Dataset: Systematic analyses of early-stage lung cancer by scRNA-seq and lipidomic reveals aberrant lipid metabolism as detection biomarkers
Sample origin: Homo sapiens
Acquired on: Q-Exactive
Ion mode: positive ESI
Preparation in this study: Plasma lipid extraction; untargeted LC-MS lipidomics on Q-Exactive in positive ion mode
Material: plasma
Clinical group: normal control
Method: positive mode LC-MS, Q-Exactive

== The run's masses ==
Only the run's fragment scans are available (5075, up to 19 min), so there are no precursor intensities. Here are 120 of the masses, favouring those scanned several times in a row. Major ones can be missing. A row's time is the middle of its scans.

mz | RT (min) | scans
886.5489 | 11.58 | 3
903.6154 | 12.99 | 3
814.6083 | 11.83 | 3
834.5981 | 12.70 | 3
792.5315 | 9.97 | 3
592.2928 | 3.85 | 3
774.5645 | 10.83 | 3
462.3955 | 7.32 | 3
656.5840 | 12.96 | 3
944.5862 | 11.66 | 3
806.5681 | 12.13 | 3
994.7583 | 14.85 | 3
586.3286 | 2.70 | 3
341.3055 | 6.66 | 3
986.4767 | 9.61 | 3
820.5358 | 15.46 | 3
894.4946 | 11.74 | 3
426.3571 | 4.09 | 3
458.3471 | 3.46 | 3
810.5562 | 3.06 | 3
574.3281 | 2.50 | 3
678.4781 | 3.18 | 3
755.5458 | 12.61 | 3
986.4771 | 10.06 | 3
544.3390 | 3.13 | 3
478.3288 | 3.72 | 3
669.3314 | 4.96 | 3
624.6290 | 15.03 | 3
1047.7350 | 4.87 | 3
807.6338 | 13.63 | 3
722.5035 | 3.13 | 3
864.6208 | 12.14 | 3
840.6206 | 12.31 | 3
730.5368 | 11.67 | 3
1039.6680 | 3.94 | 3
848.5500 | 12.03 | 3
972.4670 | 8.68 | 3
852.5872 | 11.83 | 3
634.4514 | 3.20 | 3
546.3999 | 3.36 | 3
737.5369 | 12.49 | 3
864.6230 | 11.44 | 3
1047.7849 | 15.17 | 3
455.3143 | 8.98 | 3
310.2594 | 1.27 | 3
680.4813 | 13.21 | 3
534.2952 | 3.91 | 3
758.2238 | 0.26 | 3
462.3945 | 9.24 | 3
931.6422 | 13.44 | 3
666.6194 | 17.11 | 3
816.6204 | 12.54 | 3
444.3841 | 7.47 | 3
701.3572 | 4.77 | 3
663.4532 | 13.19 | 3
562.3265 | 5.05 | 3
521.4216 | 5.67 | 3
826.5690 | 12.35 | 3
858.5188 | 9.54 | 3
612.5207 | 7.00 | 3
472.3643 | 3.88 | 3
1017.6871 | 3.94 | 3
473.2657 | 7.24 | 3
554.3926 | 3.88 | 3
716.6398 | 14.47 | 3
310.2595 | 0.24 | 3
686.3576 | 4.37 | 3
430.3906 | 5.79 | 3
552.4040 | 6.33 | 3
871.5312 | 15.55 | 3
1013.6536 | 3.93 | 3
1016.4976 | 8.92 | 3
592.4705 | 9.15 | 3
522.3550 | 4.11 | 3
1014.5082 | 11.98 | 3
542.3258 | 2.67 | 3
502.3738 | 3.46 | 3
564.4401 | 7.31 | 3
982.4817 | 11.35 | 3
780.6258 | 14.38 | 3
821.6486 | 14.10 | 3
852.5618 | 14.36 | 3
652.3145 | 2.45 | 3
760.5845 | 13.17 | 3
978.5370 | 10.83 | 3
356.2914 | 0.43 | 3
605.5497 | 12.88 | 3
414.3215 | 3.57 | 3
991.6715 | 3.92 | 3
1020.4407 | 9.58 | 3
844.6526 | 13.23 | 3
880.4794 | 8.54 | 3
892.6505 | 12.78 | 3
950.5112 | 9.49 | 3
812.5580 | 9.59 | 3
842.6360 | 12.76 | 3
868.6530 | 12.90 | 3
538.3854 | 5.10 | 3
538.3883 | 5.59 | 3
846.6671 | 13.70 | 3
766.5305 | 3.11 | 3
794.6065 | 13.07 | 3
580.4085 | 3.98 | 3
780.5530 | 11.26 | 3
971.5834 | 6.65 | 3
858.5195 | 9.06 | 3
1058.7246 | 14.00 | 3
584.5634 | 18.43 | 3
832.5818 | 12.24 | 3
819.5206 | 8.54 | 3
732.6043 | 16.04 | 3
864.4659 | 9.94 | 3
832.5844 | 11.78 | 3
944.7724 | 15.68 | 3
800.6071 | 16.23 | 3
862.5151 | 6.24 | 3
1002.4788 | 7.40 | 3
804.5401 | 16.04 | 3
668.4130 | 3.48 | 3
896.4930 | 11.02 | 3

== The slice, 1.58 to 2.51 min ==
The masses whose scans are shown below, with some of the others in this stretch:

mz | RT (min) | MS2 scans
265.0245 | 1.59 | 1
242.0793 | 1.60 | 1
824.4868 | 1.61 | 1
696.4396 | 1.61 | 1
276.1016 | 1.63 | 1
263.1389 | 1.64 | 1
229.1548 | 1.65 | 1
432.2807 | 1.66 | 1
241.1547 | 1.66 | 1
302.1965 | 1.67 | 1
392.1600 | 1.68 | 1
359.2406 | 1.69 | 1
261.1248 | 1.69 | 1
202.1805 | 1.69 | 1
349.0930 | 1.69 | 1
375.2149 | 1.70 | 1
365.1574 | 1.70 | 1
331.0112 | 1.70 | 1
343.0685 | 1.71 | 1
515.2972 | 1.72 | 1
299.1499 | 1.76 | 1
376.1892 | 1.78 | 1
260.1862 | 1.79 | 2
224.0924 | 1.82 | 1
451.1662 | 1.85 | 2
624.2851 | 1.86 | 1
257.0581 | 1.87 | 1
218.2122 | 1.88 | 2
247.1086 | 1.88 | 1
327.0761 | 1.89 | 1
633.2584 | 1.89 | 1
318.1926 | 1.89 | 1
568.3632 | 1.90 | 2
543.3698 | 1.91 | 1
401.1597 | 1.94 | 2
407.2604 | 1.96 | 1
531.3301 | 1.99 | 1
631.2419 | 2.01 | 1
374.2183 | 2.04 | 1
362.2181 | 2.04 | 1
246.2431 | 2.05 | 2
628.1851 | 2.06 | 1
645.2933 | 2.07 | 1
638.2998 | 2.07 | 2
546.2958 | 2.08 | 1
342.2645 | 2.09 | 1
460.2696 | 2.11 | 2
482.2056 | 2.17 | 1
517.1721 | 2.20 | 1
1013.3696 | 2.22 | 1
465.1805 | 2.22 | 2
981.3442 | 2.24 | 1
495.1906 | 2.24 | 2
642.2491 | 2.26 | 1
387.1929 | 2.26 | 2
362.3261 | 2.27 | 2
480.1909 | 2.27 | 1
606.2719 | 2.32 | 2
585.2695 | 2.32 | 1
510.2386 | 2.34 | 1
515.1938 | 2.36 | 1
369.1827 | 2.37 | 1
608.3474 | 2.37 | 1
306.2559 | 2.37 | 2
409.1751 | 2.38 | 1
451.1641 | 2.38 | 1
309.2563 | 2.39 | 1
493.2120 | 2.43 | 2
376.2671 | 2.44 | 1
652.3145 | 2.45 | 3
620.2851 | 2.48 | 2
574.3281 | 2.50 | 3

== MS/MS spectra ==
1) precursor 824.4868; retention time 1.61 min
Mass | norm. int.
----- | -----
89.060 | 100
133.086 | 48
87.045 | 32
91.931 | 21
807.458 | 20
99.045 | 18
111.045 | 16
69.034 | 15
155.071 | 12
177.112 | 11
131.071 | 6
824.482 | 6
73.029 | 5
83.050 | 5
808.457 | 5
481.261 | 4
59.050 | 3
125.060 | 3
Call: Tentative composition C36H74NO19+.
Possible structures for C36H70O19 [M+NH4]+ (probability): OCCOCCOCCOCCOCCOCCOCCOCCOC1COC2C(OCCOCCOCCOCCOCCOCCOCCO)COC12 (in silico), p=9% | OCCOCCOCCOCCOCCOCCOCCOCCOCCOC1COC2C(OCCOCCOCCOCCOCCOCCO)COC12 (in silico), p=3% | not listed, p=88%
Peak formulas, by exact mass: m/z 69.034 C4H5O+ | m/z 73.029 C3H5O2+ | m/z 83.050 C5H7O+ | m/z 87.045 C4H7O2+ | m/z 89.060 C4H9O2+ | m/z 99.045 C5H7O2+ | m/z 111.045 C6H7O2+ | m/z 131.071 C6H11O3+ | m/z 133.086 C6H13O3+ | m/z 155.071 C8H11O3+ | m/z 177.112 C8H17O4+ | m/z 807.458 C36H71O19+ (loss of NH3) | m/z 808.457 C35H70NO19+ (loss of CH4) | m/z 824.482 precursor

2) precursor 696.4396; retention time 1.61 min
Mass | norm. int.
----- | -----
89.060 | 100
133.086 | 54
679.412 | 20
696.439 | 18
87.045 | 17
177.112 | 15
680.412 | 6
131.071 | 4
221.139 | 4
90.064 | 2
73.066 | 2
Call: Likely HO-PEG15-OH, OCCOCCOCCOCCOCCOCCOCCOCCOCCOCCOCCOCCOCCOCCOCCO (C30H62O16, [M+NH4]+). Class: Organooxygen compounds.
Possible structures for C30H62O16 [M+NH4]+ (probability): HO-PEG15-OH, OCCOCCOCCOCCOCCOCCOCCOCCOCCOCCOCCOCCOCCOCCOCCO, p=88% | not listed, p=12%
Peak formulas, by exact mass: m/z 87.045 C4H7O2+ | m/z 89.060 C4H9O2+ (piece *CCOCCO) | m/z 133.086 C6H13O3+ (piece *CCOCCOCCO) | m/z 177.112 C8H17O4+ (piece *CCOCCOCCOCCO) | m/z 679.412 C30H63O16+ (loss of NH3) | m/z 680.412 C29H62NO16+ (loss of CH4) | m/z 696.439 precursor

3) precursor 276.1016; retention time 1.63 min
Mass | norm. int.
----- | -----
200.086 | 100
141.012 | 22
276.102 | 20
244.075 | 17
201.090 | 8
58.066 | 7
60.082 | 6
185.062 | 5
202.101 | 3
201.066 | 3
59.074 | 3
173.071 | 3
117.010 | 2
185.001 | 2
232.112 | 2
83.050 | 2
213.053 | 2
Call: Precursor loses CH4O to 244.075. Small ions: 60.082 C3H10N+, 58.066 C3H8N+. Formula candidates: C10H18N3O4S+ 0.36. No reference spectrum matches.

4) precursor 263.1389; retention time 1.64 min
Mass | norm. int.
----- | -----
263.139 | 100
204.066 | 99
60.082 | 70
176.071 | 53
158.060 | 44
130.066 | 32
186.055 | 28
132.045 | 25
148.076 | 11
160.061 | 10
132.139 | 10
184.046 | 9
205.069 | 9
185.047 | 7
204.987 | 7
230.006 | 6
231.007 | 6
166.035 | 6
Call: C14H19N2O3+; most likely C14H18N2O3 as [M+H]+. No structure assigned.
Peak formulas, by exact mass: m/z 60.082 C3H10N+ | m/z 130.066 C9H8N+ (loss of C5H11NO3) | m/z 132.045 C8H6NO+ (loss of C6H13NO2) | m/z 148.076 C9H10NO+ (loss of C5H9NO2) | m/z 158.060 C10H8NO+ (loss of C4H11NO2) | m/z 176.071 C10H10NO2+ (loss of C4H9NO) | m/z 186.055 C11H8NO2+ | m/z 204.066 C11H10NO3+ (loss of C3H9N) | m/z 263.139 precursor

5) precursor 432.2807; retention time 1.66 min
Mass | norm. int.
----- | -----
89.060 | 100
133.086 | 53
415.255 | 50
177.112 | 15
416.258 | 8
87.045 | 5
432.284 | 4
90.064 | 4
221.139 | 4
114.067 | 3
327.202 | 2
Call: Likely Nonaethylene glycol, OCCOCCOCCOCCOCCOCCOCCOCCOCCO (C18H38O10, [M+NH4]+).
Possible structures for C18H38O10 [M+NH4]+ (probability): Nonaethylene glycol, OCCOCCOCCOCCOCCOCCOCCOCCOCCO, p=87% | not listed, p=13%
Peak formulas, by exact mass: m/z 87.045 C4H7O2+ | m/z 89.060 C4H9O2+ (piece *CCOCCO) | m/z 133.086 C6H13O3+ (piece *CCOCCOCCO) | m/z 177.112 C8H17O4+ (piece *CCOCCOCCOCCO) | m/z 415.255 C18H39O10+ (loss of NH3) | m/z 432.284 precursor

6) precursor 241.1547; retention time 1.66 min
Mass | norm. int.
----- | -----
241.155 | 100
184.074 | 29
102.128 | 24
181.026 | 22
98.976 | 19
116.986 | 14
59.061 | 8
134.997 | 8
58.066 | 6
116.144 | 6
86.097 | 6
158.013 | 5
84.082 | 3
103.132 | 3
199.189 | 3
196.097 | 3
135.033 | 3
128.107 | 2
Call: Small ions: 116.144 C7H18N+, 102.128 C6H16N+, 86.097 C5H12N+, 84.082 C5H10N+, 59.061 C2H7N2+, 58.066 C3H8N+. No formula scored well. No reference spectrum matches.

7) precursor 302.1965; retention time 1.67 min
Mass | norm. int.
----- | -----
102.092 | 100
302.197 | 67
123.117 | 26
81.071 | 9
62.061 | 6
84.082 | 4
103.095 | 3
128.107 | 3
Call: Tentatively CC1(C)CC(OC(=O)CCC(=O)O)CC(C)(C)N1CCO (C15H27NO5, [M+H]+).
Possible structures for C15H27NO5 [M+H]+ (probability): CC1(C)CC(OC(=O)CCC(=O)O)CC(C)(C)N1CCO, p=65% | CC1(C)CC(O)CC(C)(C)N1CCOC(=O)CCC(=O)O, p=5% | CCON1C(C)(C)CC(OC(=O)CCC(=O)O)CC1(C)C, p=4% | CC(O)N1C(C)(C)CC(OC(=O)CCC(=O)O)CC1(C)C, p=3% | not listed, p=23%
Peak formulas, by exact mass: m/z 62.061 C2H8NO+ | m/z 81.071 C6H9+ | m/z 84.082 C5H10N+ | m/z 102.092 C5H12NO+ | m/z 123.117 C9H15+ (loss of C6H13NO5) | m/z 302.197 precursor

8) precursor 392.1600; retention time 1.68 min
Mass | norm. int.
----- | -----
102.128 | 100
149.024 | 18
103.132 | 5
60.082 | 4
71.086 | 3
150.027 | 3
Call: C21H27ClNO4+; most likely C21H26ClNO4 as [M+H]+. No structure assigned. Class: Isoquinolines and derivatives. This scan alone may not settle the call.
Possible structures for C21H26ClNO4 [M+H]+ (probability): COc1cc(Cl)c(CC2c3cc(OC)c(OC)cc3CCN2C)cc1OC, p=12% | COc1cc2c(cc1OC)C(Cc1ccc(OC)c(OC)c1Cl)N(C)CC2 (in silico), p=3% | not listed, p=85%
Peak formulas, by exact mass: m/z 60.082 C3H10N+ | m/z 102.128 C6H16N+ | m/z 149.024 C8H5O3+

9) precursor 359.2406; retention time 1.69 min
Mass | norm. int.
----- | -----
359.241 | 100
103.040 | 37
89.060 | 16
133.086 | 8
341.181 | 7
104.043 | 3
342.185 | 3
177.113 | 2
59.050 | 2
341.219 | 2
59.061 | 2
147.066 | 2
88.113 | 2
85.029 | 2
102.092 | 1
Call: C17H36NaO6+; most likely C17H36O6 as [M+Na]+. No structure assigned. This ion alone may not settle the call.
Peak formulas, by exact mass: m/z 59.050 C3H7O+ | m/z 85.029 C4H5O2+ | m/z 89.060 C4H9O2+ | m/z 103.040 C4H7O3+ | m/z 133.086 C6H13O3+ | m/z 147.066 C6H11O4+ | m/z 177.113 C8H17O4+ (loss of C9H19NaO2) | m/z 359.241 precursor

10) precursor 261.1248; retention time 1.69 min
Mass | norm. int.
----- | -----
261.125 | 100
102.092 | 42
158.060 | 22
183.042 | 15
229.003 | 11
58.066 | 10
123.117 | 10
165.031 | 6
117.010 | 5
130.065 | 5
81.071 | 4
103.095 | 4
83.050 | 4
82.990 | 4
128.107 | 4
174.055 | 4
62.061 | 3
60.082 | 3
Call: Tentative composition C14H17N2O3+. This scan alone may not settle the call.
Peak formulas, by exact mass: m/z 58.066 C3H8N+ | m/z 60.082 C3H10N+ | m/z 62.061 C2H8NO+ (loss of C12H9NO2) | m/z 81.071 C6H9+ (loss of C8H8N2O3) | m/z 83.050 C5H7O+ (loss of C9H10N2O2) | m/z 102.092 C5H12NO+ (loss of C9H5NO2) | m/z 130.065 C9H8N+ (loss of C5H9NO3) | m/z 158.060 C10H8NO+ (loss of C4H9NO2) | m/z 165.031 C7H5N2O3+ (loss of C7H12) | m/z 174.055 C10H8NO2+ (loss of C4H9NO) | m/z 261.125 precursor

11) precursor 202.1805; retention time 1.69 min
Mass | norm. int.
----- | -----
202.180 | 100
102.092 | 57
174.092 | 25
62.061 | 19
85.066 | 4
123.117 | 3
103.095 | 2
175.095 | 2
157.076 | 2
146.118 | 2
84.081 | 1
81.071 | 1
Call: Likely 4-Hydroxy-1-(2-hydroxyethyl)-2,2,6,6-tetramethylpiperidine, CC1(C)CC(O)CC(C)(C)N1CCO (C11H23NO2, [M+H]+). Class: Piperidines.
Possible structures for C11H23NO2 [M+H]+ (probability): 4-Hydroxy-1-(2-hydroxyethyl)-2,2,6,6-tetramethylpiperidine, CC1(C)CC(O)CC(C)(C)N1CCO, p=75% | 1-(2-hydroxyethyl)-2,2,5,6-tetramethylpiperidin-4-ol, CC1C(O)CC(C)(C)N(CCO)C1C, p=4% | 1-(2-hydroxyethyl)-2,2,5,5-tetramethylpiperidin-4-ol, CC1(C)CN(CCO)C(C)(C)CC1O, p=4% | not listed, p=17%
Peak formulas, by exact mass: m/z 62.061 C2H8NO+ (loss of C9H16O) | m/z 85.066 C5H9O+ (loss of C6H15NO) | m/z 102.092 C5H12NO+ (loss of C6H12O) | m/z 123.117 C9H15+ | m/z 202.180 precursor

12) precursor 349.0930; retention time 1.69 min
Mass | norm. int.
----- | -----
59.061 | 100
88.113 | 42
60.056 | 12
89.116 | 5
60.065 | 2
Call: Small ions: 88.113 C5H14N+, 59.061 C2H7N2+. Formula candidates: C10H17N6O6S+ 0.14. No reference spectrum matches.

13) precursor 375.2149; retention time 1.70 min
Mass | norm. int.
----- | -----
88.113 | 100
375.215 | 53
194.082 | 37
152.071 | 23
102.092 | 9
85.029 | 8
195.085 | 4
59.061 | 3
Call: Composition C22H31O5+; not identified further. This scan alone may not settle the call. Much of the strong signal is not assigned to this ion.

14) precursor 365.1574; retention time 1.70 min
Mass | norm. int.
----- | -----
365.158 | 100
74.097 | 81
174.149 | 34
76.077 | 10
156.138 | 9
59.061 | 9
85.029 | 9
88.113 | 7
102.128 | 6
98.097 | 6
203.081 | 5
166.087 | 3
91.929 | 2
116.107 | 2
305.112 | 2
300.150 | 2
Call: Tentative composition C14H30KO8+. This ion alone may not settle the call.

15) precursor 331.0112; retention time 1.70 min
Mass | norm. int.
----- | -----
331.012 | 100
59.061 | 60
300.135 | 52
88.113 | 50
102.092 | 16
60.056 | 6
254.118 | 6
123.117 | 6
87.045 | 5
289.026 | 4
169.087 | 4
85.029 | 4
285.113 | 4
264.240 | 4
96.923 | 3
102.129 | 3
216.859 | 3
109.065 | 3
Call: Tentative composition C7H18KO8P2+. This ion alone may not settle the call. Much of the strong signal is not assigned to this ion.

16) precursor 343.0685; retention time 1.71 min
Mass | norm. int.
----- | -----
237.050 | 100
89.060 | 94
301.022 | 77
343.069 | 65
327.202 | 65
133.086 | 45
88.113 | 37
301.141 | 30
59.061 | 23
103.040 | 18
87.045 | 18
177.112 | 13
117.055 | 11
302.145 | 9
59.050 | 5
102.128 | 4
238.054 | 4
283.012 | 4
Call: Precursor loses C3H6 to 301.022. Small ions: 117.055 C5H9O3+, 103.040 C4H7O3+, 89.060 C4H9O2+, 88.113 C5H14N+, 87.045 C4H7O2+, 59.061 C2H7N2+. Often a marker: 89.060 (polyethylene glycol unit); isomers are possible. Formula candidates: C13H16N2O7P+ 0.30; C11H17N2NaO7P+ 0.09. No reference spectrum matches.

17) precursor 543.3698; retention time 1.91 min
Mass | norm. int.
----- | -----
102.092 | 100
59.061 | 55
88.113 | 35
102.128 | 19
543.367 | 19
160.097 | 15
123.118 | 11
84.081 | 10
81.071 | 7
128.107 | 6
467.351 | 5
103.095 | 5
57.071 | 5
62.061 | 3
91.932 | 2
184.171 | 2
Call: Small ions: 123.118 C9H15+, 102.128 C6H16N+, 88.113 C5H14N+, 84.081 C5H10N+, 81.071 C6H9+, 59.061 C2H7N2+. No formula scored well. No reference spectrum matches.

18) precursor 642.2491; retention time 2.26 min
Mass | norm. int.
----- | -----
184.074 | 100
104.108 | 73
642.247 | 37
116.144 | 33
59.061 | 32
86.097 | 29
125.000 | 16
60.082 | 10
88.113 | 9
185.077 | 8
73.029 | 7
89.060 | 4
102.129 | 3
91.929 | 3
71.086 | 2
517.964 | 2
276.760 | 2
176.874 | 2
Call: Small ions: 116.144 C7H18N+, 104.108 C5H14NO+, 88.113 C5H14N+, 86.097 C5H12N+, 73.029 C3H5O2+, 60.082 C3H10N+, 59.061 C2H7N2+. Often a marker: 104.108 (choline); isomers are possible. No formula scored well. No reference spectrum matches.

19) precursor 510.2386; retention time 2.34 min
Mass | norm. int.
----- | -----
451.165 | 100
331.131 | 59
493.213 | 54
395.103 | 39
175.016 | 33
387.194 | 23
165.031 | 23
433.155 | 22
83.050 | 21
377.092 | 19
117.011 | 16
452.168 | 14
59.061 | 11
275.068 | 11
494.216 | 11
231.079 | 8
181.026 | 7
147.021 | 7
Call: C22H42NO8P2+; most likely C22H38O8P2 as [M+NH4]+. No structure assigned.
Peak formulas, by exact mass: m/z 83.050 C5H7O+ | m/z 147.021 C5H8O3P+ | m/z 165.031 C5H10O4P+ | m/z 175.016 C6H8O4P+ | m/z 181.026 C5H10O5P+ | m/z 231.079 C10H16O4P+ | m/z 395.103 C15H25O8P2+ (loss of C7H17N) | m/z 433.155 C19H31O7P2+ | m/z 451.165 C19H33O8P2+ (loss of C3H9N) | m/z 493.213 C22H39O8P2+ (loss of NH3)

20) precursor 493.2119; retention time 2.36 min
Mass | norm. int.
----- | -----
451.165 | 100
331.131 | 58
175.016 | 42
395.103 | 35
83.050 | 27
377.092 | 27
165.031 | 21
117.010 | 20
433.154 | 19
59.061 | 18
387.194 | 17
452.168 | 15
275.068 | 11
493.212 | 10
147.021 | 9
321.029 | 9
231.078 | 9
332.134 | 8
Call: Tentative composition C22H39O8P2+. This ion alone may not settle the call.
Peak formulas, by exact mass: m/z 83.050 C5H7O+ | m/z 147.021 C5H8O3P+ | m/z 165.031 C5H10O4P+ | m/z 175.016 C6H8O4P+ | m/z 231.078 C10H16O4P+ | m/z 321.029 C11H15O7P2+ (loss of C11H24O) | m/z 377.092 C15H23O7P2+ (loss of C7H16O) | m/z 395.103 C15H25O8P2+ (loss of C7H14) | m/z 433.154 C19H31O7P2+ (loss of C3H8O) | m/z 451.165 C19H33O8P2+ (loss of C3H6) | m/z 493.212 precursor

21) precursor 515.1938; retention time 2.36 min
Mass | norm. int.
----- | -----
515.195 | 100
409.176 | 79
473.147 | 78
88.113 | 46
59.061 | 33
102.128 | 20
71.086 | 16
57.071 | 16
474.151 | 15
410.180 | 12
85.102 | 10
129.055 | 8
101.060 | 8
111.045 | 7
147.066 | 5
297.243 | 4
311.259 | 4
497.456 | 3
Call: Comes out with scan 19, and the two masses fit one molecule, C22H38O8P2, as [M+NH4]+ there and [M+Na]+ here. That would make the ion C22H38NaO8P2+.

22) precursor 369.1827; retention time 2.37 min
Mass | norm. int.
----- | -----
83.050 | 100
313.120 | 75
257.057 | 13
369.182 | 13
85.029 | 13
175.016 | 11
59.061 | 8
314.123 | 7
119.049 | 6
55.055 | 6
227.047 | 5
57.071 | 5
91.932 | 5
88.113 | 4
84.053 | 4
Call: Tentative composition C21H25N2O4+. This scan alone may not settle the call.
Peak formulas, by exact mass: m/z 55.055 C4H7+ | m/z 57.071 C4H9+ | m/z 59.061 C2H7N2+ | m/z 83.050 C5H7O+ | m/z 85.029 C4H5O2+ | m/z 88.113 C5H14N+ | m/z 119.049 C8H7O+ | m/z 227.047 C12H7N2O3+ (loss of C9H18O) | m/z 257.057 C13H9N2O4+ (loss of C8H16) | m/z 313.120 C17H17N2O4+ (loss of C4H8) | m/z 369.182 precursor

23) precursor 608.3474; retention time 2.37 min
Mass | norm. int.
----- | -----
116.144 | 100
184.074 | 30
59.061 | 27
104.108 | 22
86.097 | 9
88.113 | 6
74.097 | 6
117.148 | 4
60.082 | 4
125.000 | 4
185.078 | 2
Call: Small ions: 116.144 C7H18N+, 104.108 C5H14NO+, 88.113 C5H14N+, 86.097 C5H12N+, 74.097 C4H12N+, 59.061 C2H7N2+. Often a marker: 104.108 (choline); isomers are possible. No formula scored well. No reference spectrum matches.

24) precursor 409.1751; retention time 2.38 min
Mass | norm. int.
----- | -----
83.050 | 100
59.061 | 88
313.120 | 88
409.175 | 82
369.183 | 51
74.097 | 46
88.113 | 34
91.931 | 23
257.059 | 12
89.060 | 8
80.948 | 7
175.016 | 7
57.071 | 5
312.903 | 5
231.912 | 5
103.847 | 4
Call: Small ions: 89.060 C4H9O2+, 88.113 C5H14N+, 74.097 C4H12N+, 59.061 C2H7N2+, 57.071 C4H9+. Formula candidates: C23H25N2O5+ 0.24. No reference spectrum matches.

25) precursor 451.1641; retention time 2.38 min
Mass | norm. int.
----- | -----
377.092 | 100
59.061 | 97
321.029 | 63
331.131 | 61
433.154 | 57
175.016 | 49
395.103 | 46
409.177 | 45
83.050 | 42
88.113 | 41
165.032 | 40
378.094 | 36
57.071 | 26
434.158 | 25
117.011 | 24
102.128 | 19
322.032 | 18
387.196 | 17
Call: Precursor loses H2O to 433.154, C4H8 to 395.103. Small ions: 102.128 C6H16N+, 88.113 C5H14N+, 59.061 C2H7N2+, 57.071 C4H9+. No formula scored well. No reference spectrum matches.

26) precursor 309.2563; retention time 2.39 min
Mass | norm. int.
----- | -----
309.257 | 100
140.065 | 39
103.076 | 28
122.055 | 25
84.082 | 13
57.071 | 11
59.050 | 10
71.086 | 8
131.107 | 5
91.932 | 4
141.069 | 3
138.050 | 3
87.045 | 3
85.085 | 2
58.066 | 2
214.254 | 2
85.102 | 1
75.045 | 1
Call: Small ions: 87.045 C4H7O2+, 84.082 C5H10N+, 71.086 C5H11+, 59.050 C3H7O+, 57.071 C4H9+. Often a marker: 84.082 (lysine or pipecolate immonium); isomers are possible. No formula scored well. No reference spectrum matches.

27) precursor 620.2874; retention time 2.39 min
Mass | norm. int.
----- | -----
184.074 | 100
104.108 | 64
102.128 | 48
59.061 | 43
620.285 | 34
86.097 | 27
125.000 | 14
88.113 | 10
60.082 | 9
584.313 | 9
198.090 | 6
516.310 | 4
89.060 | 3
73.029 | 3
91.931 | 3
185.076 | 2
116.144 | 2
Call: Small ions: 104.108 C5H14NO+, 102.128 C6H16N+, 88.113 C5H14N+, 86.097 C5H12N+, 60.082 C3H10N+, 59.061 C2H7N2+. Often a marker: 104.108 (choline); isomers are possible. No formula scored well. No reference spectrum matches.

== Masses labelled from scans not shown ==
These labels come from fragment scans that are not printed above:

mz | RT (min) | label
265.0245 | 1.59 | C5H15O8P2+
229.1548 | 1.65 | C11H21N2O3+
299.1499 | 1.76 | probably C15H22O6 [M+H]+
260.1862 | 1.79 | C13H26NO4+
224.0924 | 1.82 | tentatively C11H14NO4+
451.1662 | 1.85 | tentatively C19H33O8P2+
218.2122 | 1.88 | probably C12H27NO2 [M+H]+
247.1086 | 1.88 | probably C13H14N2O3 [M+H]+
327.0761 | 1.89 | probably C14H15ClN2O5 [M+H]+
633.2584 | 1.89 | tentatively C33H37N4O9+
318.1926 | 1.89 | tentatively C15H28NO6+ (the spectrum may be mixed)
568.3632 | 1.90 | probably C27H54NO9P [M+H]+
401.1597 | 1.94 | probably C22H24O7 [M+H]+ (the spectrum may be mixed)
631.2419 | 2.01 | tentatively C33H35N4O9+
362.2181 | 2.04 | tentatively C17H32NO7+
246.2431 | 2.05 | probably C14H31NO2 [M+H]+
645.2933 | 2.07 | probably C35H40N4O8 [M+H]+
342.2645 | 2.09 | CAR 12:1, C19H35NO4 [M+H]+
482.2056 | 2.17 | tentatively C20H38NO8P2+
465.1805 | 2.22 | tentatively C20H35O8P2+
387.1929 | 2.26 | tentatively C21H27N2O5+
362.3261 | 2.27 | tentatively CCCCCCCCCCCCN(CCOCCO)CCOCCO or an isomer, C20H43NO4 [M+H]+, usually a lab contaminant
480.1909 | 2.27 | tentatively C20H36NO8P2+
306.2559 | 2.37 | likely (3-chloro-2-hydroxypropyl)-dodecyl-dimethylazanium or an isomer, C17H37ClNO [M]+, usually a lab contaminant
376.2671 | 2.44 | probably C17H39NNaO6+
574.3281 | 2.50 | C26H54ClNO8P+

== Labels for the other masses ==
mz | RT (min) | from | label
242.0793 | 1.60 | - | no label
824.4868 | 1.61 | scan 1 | tentatively C36H74NO19+
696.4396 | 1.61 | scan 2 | likely HO-PEG15-OH, C30H62O16 [M+NH4]+, usually a lab contaminant
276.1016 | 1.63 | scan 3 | no label
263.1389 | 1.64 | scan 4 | probably C14H18N2O3 [M+H]+
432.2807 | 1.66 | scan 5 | likely Nonaethylene glycol, C18H38O10 [M+NH4]+, usually a lab contaminant
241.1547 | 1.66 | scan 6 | no label
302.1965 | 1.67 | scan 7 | tentatively CC1(C)CC(OC(=O)CCC(=O)O)CC(C)(C)N1CCO, C15H27NO5 [M+H]+, usually a lab contaminant
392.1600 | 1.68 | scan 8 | probably C21H26ClNO4 [M+H]+
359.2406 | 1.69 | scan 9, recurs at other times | probably C17H36O6 [M+Na]+ (perhaps background, or a peak's tail)
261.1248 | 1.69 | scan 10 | tentatively C14H17N2O3+
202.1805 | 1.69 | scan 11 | likely 4-Hydroxy-1-(2-hydroxyethyl)-2,2,6,6-tetramethylpiperidine, C11H23NO2 [M+H]+, usually a lab contaminant
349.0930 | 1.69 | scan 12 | no label
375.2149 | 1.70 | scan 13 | probably C22H31O5+ (the spectrum may be mixed)
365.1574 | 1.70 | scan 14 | tentatively C14H30KO8+
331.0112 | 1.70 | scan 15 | tentatively C7H18KO8P2+ (the spectrum may be mixed)
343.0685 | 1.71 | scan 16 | no label
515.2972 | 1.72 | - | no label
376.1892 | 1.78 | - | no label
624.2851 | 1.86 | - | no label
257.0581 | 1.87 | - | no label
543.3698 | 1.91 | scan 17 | no label
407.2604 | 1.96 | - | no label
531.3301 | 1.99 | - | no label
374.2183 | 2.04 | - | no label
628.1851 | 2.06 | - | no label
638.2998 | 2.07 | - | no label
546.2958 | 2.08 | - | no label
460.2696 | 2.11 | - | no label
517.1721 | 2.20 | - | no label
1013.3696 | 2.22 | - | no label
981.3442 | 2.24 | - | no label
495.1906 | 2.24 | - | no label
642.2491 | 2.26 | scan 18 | no label
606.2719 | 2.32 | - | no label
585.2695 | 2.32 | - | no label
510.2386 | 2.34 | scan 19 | probably C22H38O8P2 [M+NH4]+
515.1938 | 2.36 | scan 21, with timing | probably [M+Na]+ of the molecule that gives 510.2386 (C22H38O8P2)
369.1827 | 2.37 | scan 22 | tentatively C21H25N2O4+
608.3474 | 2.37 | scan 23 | no label
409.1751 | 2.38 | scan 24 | no label
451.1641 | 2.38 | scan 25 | no label
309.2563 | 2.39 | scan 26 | no label
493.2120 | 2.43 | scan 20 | tentatively C22H39O8P2+
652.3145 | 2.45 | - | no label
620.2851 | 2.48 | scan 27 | no label

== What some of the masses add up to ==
- At 2.34 min, 2 masses probably come from one molecule, C22H38O8P2: 510.2386 [M+NH4]+ and 515.1938 [M+Na]+.